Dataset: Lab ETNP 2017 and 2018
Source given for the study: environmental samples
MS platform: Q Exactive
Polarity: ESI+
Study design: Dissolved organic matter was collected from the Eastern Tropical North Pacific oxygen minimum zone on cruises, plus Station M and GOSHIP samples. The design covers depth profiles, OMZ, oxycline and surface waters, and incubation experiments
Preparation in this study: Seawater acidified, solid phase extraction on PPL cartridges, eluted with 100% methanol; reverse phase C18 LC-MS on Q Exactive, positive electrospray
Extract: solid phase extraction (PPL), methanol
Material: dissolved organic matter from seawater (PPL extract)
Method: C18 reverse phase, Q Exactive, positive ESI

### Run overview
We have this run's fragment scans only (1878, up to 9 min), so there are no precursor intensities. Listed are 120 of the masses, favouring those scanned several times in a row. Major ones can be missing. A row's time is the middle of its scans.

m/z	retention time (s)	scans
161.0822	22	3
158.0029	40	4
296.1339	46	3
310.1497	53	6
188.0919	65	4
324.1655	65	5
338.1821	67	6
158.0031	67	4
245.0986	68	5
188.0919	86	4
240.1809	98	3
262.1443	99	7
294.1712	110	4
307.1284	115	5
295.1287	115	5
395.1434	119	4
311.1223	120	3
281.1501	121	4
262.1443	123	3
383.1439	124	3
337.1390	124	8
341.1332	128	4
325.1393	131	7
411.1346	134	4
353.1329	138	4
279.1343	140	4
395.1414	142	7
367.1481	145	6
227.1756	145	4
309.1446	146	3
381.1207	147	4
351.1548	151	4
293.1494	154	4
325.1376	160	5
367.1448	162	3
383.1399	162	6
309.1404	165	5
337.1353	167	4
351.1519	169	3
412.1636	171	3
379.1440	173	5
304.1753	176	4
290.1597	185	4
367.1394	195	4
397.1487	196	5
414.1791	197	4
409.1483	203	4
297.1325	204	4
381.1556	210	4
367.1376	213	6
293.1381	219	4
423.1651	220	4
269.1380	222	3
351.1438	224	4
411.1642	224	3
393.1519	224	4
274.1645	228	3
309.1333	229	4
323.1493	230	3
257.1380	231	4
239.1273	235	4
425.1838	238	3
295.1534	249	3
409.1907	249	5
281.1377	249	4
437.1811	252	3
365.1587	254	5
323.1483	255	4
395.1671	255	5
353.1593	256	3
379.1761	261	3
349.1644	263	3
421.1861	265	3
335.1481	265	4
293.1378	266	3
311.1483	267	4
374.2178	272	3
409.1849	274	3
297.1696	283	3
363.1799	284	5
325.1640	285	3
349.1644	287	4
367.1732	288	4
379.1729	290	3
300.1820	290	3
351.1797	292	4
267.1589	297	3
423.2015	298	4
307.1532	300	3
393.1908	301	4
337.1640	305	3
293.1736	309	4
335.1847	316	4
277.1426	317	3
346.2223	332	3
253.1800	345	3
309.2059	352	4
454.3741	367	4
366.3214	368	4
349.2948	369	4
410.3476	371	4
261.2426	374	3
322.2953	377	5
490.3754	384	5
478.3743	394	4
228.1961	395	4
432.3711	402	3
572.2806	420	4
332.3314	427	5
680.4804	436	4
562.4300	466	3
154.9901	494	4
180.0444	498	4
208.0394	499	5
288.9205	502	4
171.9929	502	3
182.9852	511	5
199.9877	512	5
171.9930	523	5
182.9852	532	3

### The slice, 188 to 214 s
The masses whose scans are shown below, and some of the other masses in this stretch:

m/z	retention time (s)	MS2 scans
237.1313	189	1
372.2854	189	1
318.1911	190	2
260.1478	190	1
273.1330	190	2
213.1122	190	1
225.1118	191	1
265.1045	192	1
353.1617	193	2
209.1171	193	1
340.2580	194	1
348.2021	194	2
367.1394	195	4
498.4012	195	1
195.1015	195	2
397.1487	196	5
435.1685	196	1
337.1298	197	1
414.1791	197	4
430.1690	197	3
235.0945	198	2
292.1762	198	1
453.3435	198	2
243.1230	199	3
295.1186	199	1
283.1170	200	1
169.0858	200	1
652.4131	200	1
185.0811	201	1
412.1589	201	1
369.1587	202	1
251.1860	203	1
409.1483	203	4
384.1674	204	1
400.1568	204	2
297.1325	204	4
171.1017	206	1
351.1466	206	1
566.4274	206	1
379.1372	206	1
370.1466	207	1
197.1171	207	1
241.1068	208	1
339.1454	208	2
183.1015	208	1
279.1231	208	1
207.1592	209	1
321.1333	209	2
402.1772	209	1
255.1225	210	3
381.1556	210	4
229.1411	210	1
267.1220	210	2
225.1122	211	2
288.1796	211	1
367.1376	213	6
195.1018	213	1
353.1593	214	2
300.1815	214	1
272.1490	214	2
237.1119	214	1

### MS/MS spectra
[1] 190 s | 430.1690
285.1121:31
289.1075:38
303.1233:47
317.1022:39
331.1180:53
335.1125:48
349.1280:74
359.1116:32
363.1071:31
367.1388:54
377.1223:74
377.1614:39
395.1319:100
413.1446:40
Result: C19H28NO10+; most likely C19H24O10 as [M+NH4]+. No structure assigned. Estimated probability 0.96.
Assigned peaks:
413.1446 C19H25O10+ loss of NH3
395.1319 C19H23O9+ loss of H2O + NH3
377.1223 C19H21O8+ loss of 2 H2O + NH3
367.1388 C18H23O8+ loss of CH5NO2
363.1071 C18H19O8+
359.1116 C19H19O7+
349.1280 C18H21O7+
335.1125 C17H19O7+
331.1180 C18H19O6+
317.1022 C17H17O6+
303.1233 C17H19O5+
289.1075 C16H17O5+
285.1121 C17H17O4+

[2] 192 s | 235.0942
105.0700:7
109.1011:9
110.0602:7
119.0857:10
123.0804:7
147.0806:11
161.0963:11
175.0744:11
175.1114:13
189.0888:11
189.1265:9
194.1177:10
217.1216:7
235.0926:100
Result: Neutral losses: CH2O2 to 189.0888. Low-mass fragments fit 119.0857 C9H11+, 110.0602 C6H8NO+, 109.1011 C8H13+, 105.0700 C8H9+. No confident formula. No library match.

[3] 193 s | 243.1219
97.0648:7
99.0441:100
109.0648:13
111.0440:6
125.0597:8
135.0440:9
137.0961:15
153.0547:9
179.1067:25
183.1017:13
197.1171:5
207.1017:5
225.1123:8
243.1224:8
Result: The ion is C12H19O5+. Estimated probability 1.00.
Assigned peaks:
243.1224 C12H19O5+ (precursor)
225.1123 C12H17O4+ loss of H2O
207.1017 C12H15O3+ loss of 2 H2O
197.1171 C11H17O3+ loss of CH2O2
183.1017 C10H15O3+ loss of C2H4O2
179.1067 C11H15O2+ loss of CH2O2 + H2O
153.0547 C8H9O3+ loss of C4H10O2
137.0961 C9H13O+
125.0597 C7H9O2+
111.0440 C6H7O2+
109.0648 C7H9O+
99.0441 C5H7O2+
97.0648 C6H9O+

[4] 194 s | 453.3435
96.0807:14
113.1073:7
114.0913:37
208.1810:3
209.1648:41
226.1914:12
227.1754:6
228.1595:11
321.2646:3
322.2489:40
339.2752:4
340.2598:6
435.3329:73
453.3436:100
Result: The ion is C24H45N4O4+. Estimated probability 0.99. Likely class: Lactams.
Assigned peaks:
453.3436 C24H45N4O4+ (precursor)
435.3329 C24H43N4O3+ loss of H2O
340.2598 C18H34N3O3+
339.2752 C18H35N4O2+
322.2489 C18H32N3O2+
228.1595 C12H22NO3+
227.1754 C12H23N2O2+
226.1914 C12H24N3O+
209.1648 C12H21N2O+
114.0913 C6H12NO+
113.1073 C6H13N2+
96.0807 C6H10N+

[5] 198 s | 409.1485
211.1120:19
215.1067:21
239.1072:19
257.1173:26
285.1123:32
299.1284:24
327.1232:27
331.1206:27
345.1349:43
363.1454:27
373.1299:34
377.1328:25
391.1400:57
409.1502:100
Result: C20H25O9+; most likely C20H24O9 as [M+H]+. No structure assigned. Estimated probability 0.91.
Assigned peaks:
409.1502 C20H25O9+ (precursor)
391.1400 C20H23O8+ loss of H2O
373.1299 C20H21O7+ loss of 2 H2O
363.1454 C19H23O7+ loss of CH2O2
345.1349 C19H21O6+ loss of CH2O2 + H2O
327.1232 C19H19O5+
299.1284 C18H19O4+
285.1123 C17H17O4+
257.1173 C16H17O3+
239.1072 C16H15O2+
215.1067 C14H15O2+
211.1120 C15H15O+

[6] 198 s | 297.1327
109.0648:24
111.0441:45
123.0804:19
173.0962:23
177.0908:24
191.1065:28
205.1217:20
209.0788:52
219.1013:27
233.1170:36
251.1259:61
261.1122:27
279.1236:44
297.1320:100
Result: C15H21O6+; most likely C15H20O6 as [M+H]+. No structure assigned. Estimated probability 0.72.
Assigned peaks:
297.1320 C15H21O6+ (precursor)
279.1236 C15H19O5+ loss of H2O
261.1122 C15H17O4+ loss of 2 H2O
233.1170 C14H17O3+ loss of CH2O2 + H2O
219.1013 C13H15O3+ loss of C2H6O3
205.1217 C13H17O2+ loss of C2H4O4
191.1065 C12H15O2+
177.0908 C11H13O2+
173.0962 C12H13O+
111.0441 C6H7O2+
109.0648 C7H9O+

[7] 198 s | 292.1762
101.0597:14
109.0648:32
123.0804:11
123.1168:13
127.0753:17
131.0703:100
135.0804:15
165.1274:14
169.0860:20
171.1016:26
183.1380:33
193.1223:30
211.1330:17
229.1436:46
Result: C13H26NO6+; most likely C13H22O6 as [M+NH4]+. No structure assigned. Estimated probability 0.86.
Assigned peaks:
229.1436 C12H21O4+ loss of CH5NO2
211.1330 C12H19O3+
193.1223 C12H17O2+
183.1380 C11H19O2+
171.1016 C9H15O3+
165.1274 C11H17O+
135.0804 C9H11O+
131.0703 C6H11O3+
127.0753 C7H11O2+
123.1168 C9H15+
109.0648 C7H9O+
101.0597 C5H9O2+

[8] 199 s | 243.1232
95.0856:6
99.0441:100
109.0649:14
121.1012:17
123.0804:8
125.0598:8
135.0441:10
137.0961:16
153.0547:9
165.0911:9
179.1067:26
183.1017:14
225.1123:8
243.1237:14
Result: C12H19O5+; most likely C12H18O5 as [M+H]+. No structure assigned. Estimated probability 0.96.
Assigned peaks:
243.1237 C12H19O5+ (precursor)
225.1123 C12H17O4+ loss of H2O
183.1017 C10H15O3+ loss of C2H4O2
179.1067 C11H15O2+ loss of CH2O2 + H2O
165.0911 C10H13O2+ loss of C2H6O3
153.0547 C8H9O3+ loss of C4H10O2
137.0961 C9H13O+
125.0598 C7H9O2+
109.0649 C7H9O+
99.0441 C5H7O2+
95.0856 C7H11+

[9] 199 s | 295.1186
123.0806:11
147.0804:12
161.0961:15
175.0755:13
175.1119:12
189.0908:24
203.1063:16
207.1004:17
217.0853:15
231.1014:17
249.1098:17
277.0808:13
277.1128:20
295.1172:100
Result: C15H19O6+; most likely C15H18O6 as [M+H]+. No structure assigned. Estimated probability 0.88.
Assigned peaks:
295.1172 C15H19O6+ (precursor)
231.1014 C14H15O3+ loss of CH2O2 + H2O
217.0853 C13H13O3+ loss of C2H6O3
203.1063 C13H15O2+ loss of C2H4O4
189.0908 C12H13O2+
175.1119 C12H15O+
175.0755 C11H11O2+
161.0961 C11H13O+
147.0804 C10H11O+
Ranked candidates for C15H18O6 [M+H]+:
0.10 Merrilactone A, CC12OC3C4(C)C(=O)OCC4(C)C4(CC1O)OC(=O)CC324
0.90 not listed

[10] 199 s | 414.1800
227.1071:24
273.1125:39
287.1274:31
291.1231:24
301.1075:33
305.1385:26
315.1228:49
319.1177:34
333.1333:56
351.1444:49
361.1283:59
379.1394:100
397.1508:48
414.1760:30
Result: Likely metal adduct ion. Estimated probability 0.74.

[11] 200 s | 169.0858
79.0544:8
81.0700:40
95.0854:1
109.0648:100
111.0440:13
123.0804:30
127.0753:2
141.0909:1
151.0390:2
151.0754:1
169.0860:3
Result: The ion is C9H13O3+. Estimated probability 1.00.
Assigned peaks:
169.0860 C9H13O3+ (precursor)
111.0440 C6H7O2+ loss of C3H6O
109.0648 C7H9O+ loss of C2H4O2
81.0700 C6H9+ loss of C3H4O3
79.0544 C6H7+ loss of C3H6O3

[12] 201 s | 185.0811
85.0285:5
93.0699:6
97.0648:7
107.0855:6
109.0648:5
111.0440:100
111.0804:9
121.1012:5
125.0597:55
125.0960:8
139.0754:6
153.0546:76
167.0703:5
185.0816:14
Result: The ion is C9H13O4+. Estimated probability 1.00.
Assigned peaks:
185.0816 C9H13O4+ (precursor)
167.0703 C9H11O3+ loss of H2O
153.0546 C8H9O3+ loss of CH4O
139.0754 C8H11O2+ loss of CH2O2
125.0597 C7H9O2+ loss of C2H4O2
111.0804 C7H11O+ loss of C2H2O3
111.0440 C6H7O2+ loss of C3H6O2
109.0648 C7H9O+ loss of C2H4O3
107.0855 C8H11+ loss of CH2O4
97.0648 C6H9O+ loss of C3H4O3
93.0699 C7H9+ loss of C2H4O4
85.0285 C4H5O2+

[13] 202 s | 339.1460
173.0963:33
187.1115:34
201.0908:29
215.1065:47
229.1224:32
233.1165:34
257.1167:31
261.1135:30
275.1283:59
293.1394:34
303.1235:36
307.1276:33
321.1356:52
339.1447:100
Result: C17H23O7+; most likely C17H22O7 as [M+H]+. No structure assigned. Estimated probability 0.93.
Assigned peaks:
339.1447 C17H23O7+ (precursor)
303.1235 C17H19O5+ loss of 2 H2O
293.1394 C16H21O5+ loss of CH2O2
275.1283 C16H19O4+ loss of CH2O2 + H2O
257.1167 C16H17O3+
233.1165 C14H17O3+
229.1224 C15H17O2+
215.1065 C14H15O2+
201.0908 C13H13O2+
187.1115 C13H15O+
173.0963 C12H13O+

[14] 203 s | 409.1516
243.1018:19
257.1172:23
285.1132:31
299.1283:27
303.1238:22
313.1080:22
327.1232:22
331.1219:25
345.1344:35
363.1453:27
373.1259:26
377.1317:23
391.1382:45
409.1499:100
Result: C20H25O9+; most likely C20H24O9 as [M+H]+. No structure assigned. Estimated probability 0.90.
Assigned peaks:
409.1499 C20H25O9+ (precursor)
391.1382 C20H23O8+ loss of H2O
363.1453 C19H23O7+ loss of CH2O2
345.1344 C19H21O6+ loss of CH2O2 + H2O
327.1232 C19H19O5+
313.1080 C18H17O5+
303.1238 C17H19O5+
299.1283 C18H19O4+
285.1132 C17H17O4+
257.1172 C16H17O3+
243.1018 C15H15O3+

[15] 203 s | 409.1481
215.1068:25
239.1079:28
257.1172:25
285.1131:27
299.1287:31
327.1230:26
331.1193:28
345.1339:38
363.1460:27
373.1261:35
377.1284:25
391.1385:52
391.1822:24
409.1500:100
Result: [M+H]+ of C20H24O9; best candidate, uncertain: Eurycomanone, C=C1C(O)C2(O)OCC34C(CC5C(C)=CC(=O)C(O)C5(C)C23)OC(=O)C(O)C14O. Estimated probability 0.56.
Assigned peaks:
409.1500 C20H25O9+ (precursor)
391.1385 C20H23O8+ loss of H2O
345.1339 C19H21O6+ loss of CH2O2 + H2O
331.1193 C18H19O6+ loss of C2H6O3
327.1230 C19H19O5+
299.1287 C18H19O4+
285.1131 C17H17O4+
257.1172 C16H17O3+
215.1068 C14H15O2+
Ranked candidates for C20H24O9 [M+H]+:
0.56 Eurycomanone, C=C1C(O)C2(O)OCC34C(CC5C(C)=CC(=O)C(O)C5(C)C23)OC(=O)C(O)C14O
0.44 not listed

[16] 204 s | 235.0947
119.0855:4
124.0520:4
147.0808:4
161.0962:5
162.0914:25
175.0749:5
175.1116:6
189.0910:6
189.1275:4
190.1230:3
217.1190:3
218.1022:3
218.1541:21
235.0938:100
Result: Best ion formula, uncertain: C11H16NaO4+. Another ion of the same compound would help confirm this.

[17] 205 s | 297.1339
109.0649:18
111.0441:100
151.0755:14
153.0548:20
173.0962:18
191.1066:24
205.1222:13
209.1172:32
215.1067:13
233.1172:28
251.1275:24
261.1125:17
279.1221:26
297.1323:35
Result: C15H21O6+; most likely C15H20O6 as [M+H]+. No structure assigned. Estimated probability 0.97.
Assigned peaks:
297.1323 C15H21O6+ (precursor)
279.1221 C15H19O5+ loss of H2O
261.1125 C15H17O4+ loss of 2 H2O
251.1275 C14H19O4+ loss of CH2O2
233.1172 C14H17O3+ loss of CH2O2 + H2O
215.1067 C14H15O2+
209.1172 C12H17O3+ loss of C3H4O3
205.1222 C13H17O2+ loss of C2H4O4
191.1066 C12H15O2+
173.0962 C12H13O+
153.0548 C8H9O3+
151.0755 C9H11O2+
111.0441 C6H7O2+
109.0649 C7H9O+
Ranked candidates for C15H20O6 [M+H]+:
0.11 Cyclocalopin A, CC1=CCC2(C(O)C1=O)C1C(C)COC(=O)C1OC2(C)O
0.89 not listed

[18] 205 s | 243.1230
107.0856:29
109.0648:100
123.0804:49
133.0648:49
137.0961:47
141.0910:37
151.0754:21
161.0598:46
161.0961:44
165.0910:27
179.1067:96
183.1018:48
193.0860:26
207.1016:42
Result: C12H19O5+; most likely C12H18O5 as [M+H]+. No structure assigned. Estimated probability 0.77.
Assigned peaks:
207.1016 C12H15O3+ loss of 2 H2O
193.0860 C11H13O3+
183.1018 C10H15O3+ loss of C2H4O2
179.1067 C11H15O2+ loss of CH2O2 + H2O
165.0910 C10H13O2+ loss of C2H6O3
161.0961 C11H13O+
161.0598 C10H9O2+
151.0754 C9H11O2+ loss of C3H8O3
141.0910 C8H13O2+
137.0961 C9H13O+
133.0648 C9H9O+
109.0648 C7H9O+
107.0856 C8H11+

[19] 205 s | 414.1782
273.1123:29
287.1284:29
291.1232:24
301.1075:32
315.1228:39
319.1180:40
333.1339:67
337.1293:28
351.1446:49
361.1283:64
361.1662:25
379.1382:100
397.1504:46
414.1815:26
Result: Likely metal adduct ion. Estimated probability 0.74.

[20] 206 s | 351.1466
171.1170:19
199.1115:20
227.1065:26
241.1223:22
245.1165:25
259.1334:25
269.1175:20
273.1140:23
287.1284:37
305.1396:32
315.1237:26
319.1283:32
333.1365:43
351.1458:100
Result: Reads as calcium adduct ion (CaC12H29N3O4S+). Estimated probability 0.58.

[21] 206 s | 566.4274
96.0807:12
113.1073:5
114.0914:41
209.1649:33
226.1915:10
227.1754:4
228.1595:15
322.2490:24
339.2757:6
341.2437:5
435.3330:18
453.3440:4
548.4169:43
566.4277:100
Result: [M+H]+ of C30H55N5O5; best candidate, uncertain: O=C1CCCCCNC(=O)CCCCCNC(=O)CCCCCNC(=O)CCCCCNC(=O)CCCCCN1. Estimated probability 0.58.
Assigned peaks:
566.4277 C30H56N5O5+ (precursor)
548.4169 C30H54N5O4+ loss of H2O
453.3440 C24H45N4O4+
435.3330 C24H43N4O3+
341.2437 C18H33N2O4+
339.2757 C18H35N4O2+
322.2490 C18H32N3O2+
228.1595 C12H22NO3+
227.1754 C12H23N2O2+
226.1915 C12H24N3O+
209.1649 C12H21N2O+
114.0914 C6H12NO+
113.1073 C6H13N2+
96.0807 C6H10N+
Ranked candidates for C30H55N5O5 [M+H]+:
0.58 O=C1CCCCCNC(=O)CCCCCNC(=O)CCCCCNC(=O)CCCCCNC(=O)CCCCCN1
0.42 not listed

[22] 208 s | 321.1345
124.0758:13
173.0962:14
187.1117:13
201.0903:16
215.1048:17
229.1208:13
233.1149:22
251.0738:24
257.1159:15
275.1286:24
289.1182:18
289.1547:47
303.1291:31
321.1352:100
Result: The ion is C17H21O6+. A better scan would help confirm this.

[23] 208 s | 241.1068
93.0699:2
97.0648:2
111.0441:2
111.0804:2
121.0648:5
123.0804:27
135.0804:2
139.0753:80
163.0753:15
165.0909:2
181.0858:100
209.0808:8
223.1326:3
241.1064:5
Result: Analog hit: Papyracillic acid A | C=C1C(C)C(C)(O)OC12OC(=O)C=C2OC | [M+H]+ | delta +14.0157 | +CH2. Ion C12H17O5+, neutral C12H16O5. The formula is firmer than the structure.
Assigned peaks:
241.1064 C12H17O5+ (precursor)
209.0808 C11H13O4+ loss of CH4O
181.0858 C10H13O3+ loss of C2H4O2
165.0909 C10H13O2+ loss of C2H4O3
163.0753 C10H11O2+ loss of C2H6O3
139.0753 C8H11O2+
135.0804 C9H11O+
121.0648 C8H9O+
111.0804 C7H11O+
111.0441 C6H7O2+
97.0648 C6H9O+
93.0699 C7H9+

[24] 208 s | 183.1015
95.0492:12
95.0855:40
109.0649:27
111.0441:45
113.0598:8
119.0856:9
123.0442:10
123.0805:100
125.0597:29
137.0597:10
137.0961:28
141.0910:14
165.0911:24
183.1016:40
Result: The ion is C10H15O3+. Estimated probability 1.00.
Assigned peaks:
183.1016 C10H15O3+ (precursor)
165.0911 C10H13O2+ loss of H2O
141.0910 C8H13O2+ loss of C2H2O
137.0961 C9H13O+ loss of CH2O2
137.0597 C8H9O2+ loss of C2H6O
125.0597 C7H9O2+ loss of C3H6O
123.0442 C7H7O2+ loss of C3H8O
119.0856 C9H11+ loss of CH2O2 + H2O
113.0598 C6H9O2+ loss of C4H6O
111.0441 C6H7O2+ loss of C4H8O
109.0649 C7H9O+ loss of C3H6O2
95.0855 C7H11+ loss of C3H4O3
95.0492 C6H7O+ loss of C4H8O2

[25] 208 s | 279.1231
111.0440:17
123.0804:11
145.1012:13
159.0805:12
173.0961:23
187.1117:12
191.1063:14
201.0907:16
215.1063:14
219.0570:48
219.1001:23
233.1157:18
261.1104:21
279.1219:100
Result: The ion is C15H19O5+. Estimated probability 1.00.
Assigned peaks:
279.1219 C15H19O5+ (precursor)
215.1063 C14H15O2+ loss of CH2O2 + H2O
201.0907 C13H13O2+ loss of C2H6O3
191.1063 C12H15O2+ loss of C3H4O3
187.1117 C13H15O+ loss of C2H4O4
173.0961 C12H13O+
159.0805 C11H11O+
145.1012 C11H13+
111.0440 C6H7O2+

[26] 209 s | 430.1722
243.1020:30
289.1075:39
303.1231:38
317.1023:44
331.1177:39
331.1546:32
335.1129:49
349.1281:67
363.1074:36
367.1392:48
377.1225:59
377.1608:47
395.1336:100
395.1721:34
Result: C19H28NO10+; most likely C19H24O10 as [M+NH4]+. No structure assigned. Estimated probability 0.97.
Assigned peaks:
395.1336 C19H23O9+ loss of H2O + NH3
377.1225 C19H21O8+ loss of 2 H2O + NH3
367.1392 C18H23O8+ loss of CH5NO2
363.1074 C18H19O8+
349.1281 C18H21O7+
335.1129 C17H19O7+
331.1177 C18H19O6+
317.1023 C17H17O6+
303.1231 C17H19O5+
289.1075 C16H17O5+

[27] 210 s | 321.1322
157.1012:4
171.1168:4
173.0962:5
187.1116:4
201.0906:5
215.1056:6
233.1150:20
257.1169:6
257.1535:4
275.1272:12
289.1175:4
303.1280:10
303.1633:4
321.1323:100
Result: C17H21O6+; most likely C17H20O6 as [M+H]+. No structure assigned. Estimated probability 0.86.
Assigned peaks:
321.1323 C17H21O6+ (precursor)
275.1272 C16H19O4+ loss of CH2O2
257.1169 C16H17O3+ loss of CH2O2 + H2O
201.0906 C13H13O2+
187.1116 C13H15O+
173.0962 C12H13O+
171.1168 C13H15+
157.1012 C12H13+

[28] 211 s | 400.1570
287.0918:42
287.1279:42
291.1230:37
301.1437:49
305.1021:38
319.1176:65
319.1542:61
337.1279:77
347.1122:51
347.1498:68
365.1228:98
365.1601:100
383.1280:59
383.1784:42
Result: No confident formula. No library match.

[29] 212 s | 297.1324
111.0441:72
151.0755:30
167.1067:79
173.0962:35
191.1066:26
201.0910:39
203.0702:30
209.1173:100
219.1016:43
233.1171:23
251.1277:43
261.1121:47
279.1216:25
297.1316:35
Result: The ion is C15H21O6+. Estimated probability 1.00.
Assigned peaks:
297.1316 C15H21O6+ (precursor)
279.1216 C15H19O5+ loss of H2O
261.1121 C15H17O4+ loss of 2 H2O
251.1277 C14H19O4+ loss of CH2O2
233.1171 C14H17O3+ loss of CH2O2 + H2O
219.1016 C13H15O3+ loss of C2H6O3
209.1173 C12H17O3+ loss of C3H4O3
203.0702 C12H11O3+
201.0910 C13H13O2+
191.1066 C12H15O2+
173.0962 C12H13O+
167.1067 C10H15O2+
151.0755 C9H11O2+
111.0441 C6H7O2+

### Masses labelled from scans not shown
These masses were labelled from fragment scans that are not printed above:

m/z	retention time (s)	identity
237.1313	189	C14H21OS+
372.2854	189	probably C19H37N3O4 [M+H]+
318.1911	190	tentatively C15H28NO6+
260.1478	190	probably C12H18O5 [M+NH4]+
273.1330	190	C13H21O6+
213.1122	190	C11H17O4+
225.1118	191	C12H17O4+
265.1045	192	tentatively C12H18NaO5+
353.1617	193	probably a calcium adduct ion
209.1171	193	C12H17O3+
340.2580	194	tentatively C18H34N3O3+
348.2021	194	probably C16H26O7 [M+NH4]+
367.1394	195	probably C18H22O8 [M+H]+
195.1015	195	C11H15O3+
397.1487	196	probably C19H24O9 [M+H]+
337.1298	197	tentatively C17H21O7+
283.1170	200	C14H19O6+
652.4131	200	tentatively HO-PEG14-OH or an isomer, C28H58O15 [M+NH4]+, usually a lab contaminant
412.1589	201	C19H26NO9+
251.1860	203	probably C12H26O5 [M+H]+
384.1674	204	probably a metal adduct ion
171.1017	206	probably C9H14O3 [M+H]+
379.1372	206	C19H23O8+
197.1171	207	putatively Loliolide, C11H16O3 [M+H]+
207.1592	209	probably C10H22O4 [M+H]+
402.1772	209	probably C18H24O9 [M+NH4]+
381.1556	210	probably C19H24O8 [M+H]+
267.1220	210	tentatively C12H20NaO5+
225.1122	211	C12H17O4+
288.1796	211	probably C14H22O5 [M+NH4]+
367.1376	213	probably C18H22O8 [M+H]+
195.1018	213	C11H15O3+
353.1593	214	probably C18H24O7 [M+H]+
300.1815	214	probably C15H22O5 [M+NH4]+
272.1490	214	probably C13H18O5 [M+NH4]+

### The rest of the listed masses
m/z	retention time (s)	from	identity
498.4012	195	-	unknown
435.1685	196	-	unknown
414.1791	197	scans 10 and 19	probably a metal adduct ion
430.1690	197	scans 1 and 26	probably C19H24O10 [M+NH4]+
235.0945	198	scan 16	tentatively C11H16NaO4+
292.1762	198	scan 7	probably C13H22O6 [M+NH4]+
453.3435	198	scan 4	C24H45N4O4+
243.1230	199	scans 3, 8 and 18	probably C12H18O5 [M+H]+
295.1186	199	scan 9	probably C15H18O6 [M+H]+
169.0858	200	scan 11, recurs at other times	C9H13O3+ (perhaps background, or a peak's tail)
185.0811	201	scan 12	C9H13O4+
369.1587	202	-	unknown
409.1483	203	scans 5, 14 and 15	tentatively Eurycomanone, C20H24O9 [M+H]+
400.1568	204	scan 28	unknown
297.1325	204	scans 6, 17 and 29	probably C15H20O6 [M+H]+
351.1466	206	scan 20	probably a calcium adduct ion
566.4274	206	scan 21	tentatively O=C1CCCCCNC(=O)CCCCCNC(=O)CCCCCNC(=O)CCCCCNC(=O)CCCCCN1, C30H55N5O5 [M+H]+, usually a lab contaminant
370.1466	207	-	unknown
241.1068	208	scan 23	probably C12H16O5 [M+H]+
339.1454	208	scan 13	probably C17H22O7 [M+H]+
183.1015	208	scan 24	C10H15O3+
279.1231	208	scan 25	C15H19O5+
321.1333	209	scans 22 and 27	probably C17H20O6 [M+H]+
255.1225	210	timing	probably [M+H]+ of the molecule that gives 272.1490 (C13H18O5)
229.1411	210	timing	probably [M+Na]+ of the molecule that gives 207.1592 (C10H22O4)
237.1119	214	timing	probably [M+H-H2O]+ of the molecule that gives 272.1490 (C13H18O5)

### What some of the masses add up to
- At 209 s, 2 masses probably come from one molecule, C10H22O4: 207.1592 [M+H]+ and 229.1411 [M+Na]+.
- At 214 s, 3 masses probably come from one molecule, C13H18O5: 272.1490 [M+NH4]+, 255.1225 [M+H]+ and 237.1119 [M+H-H2O]+.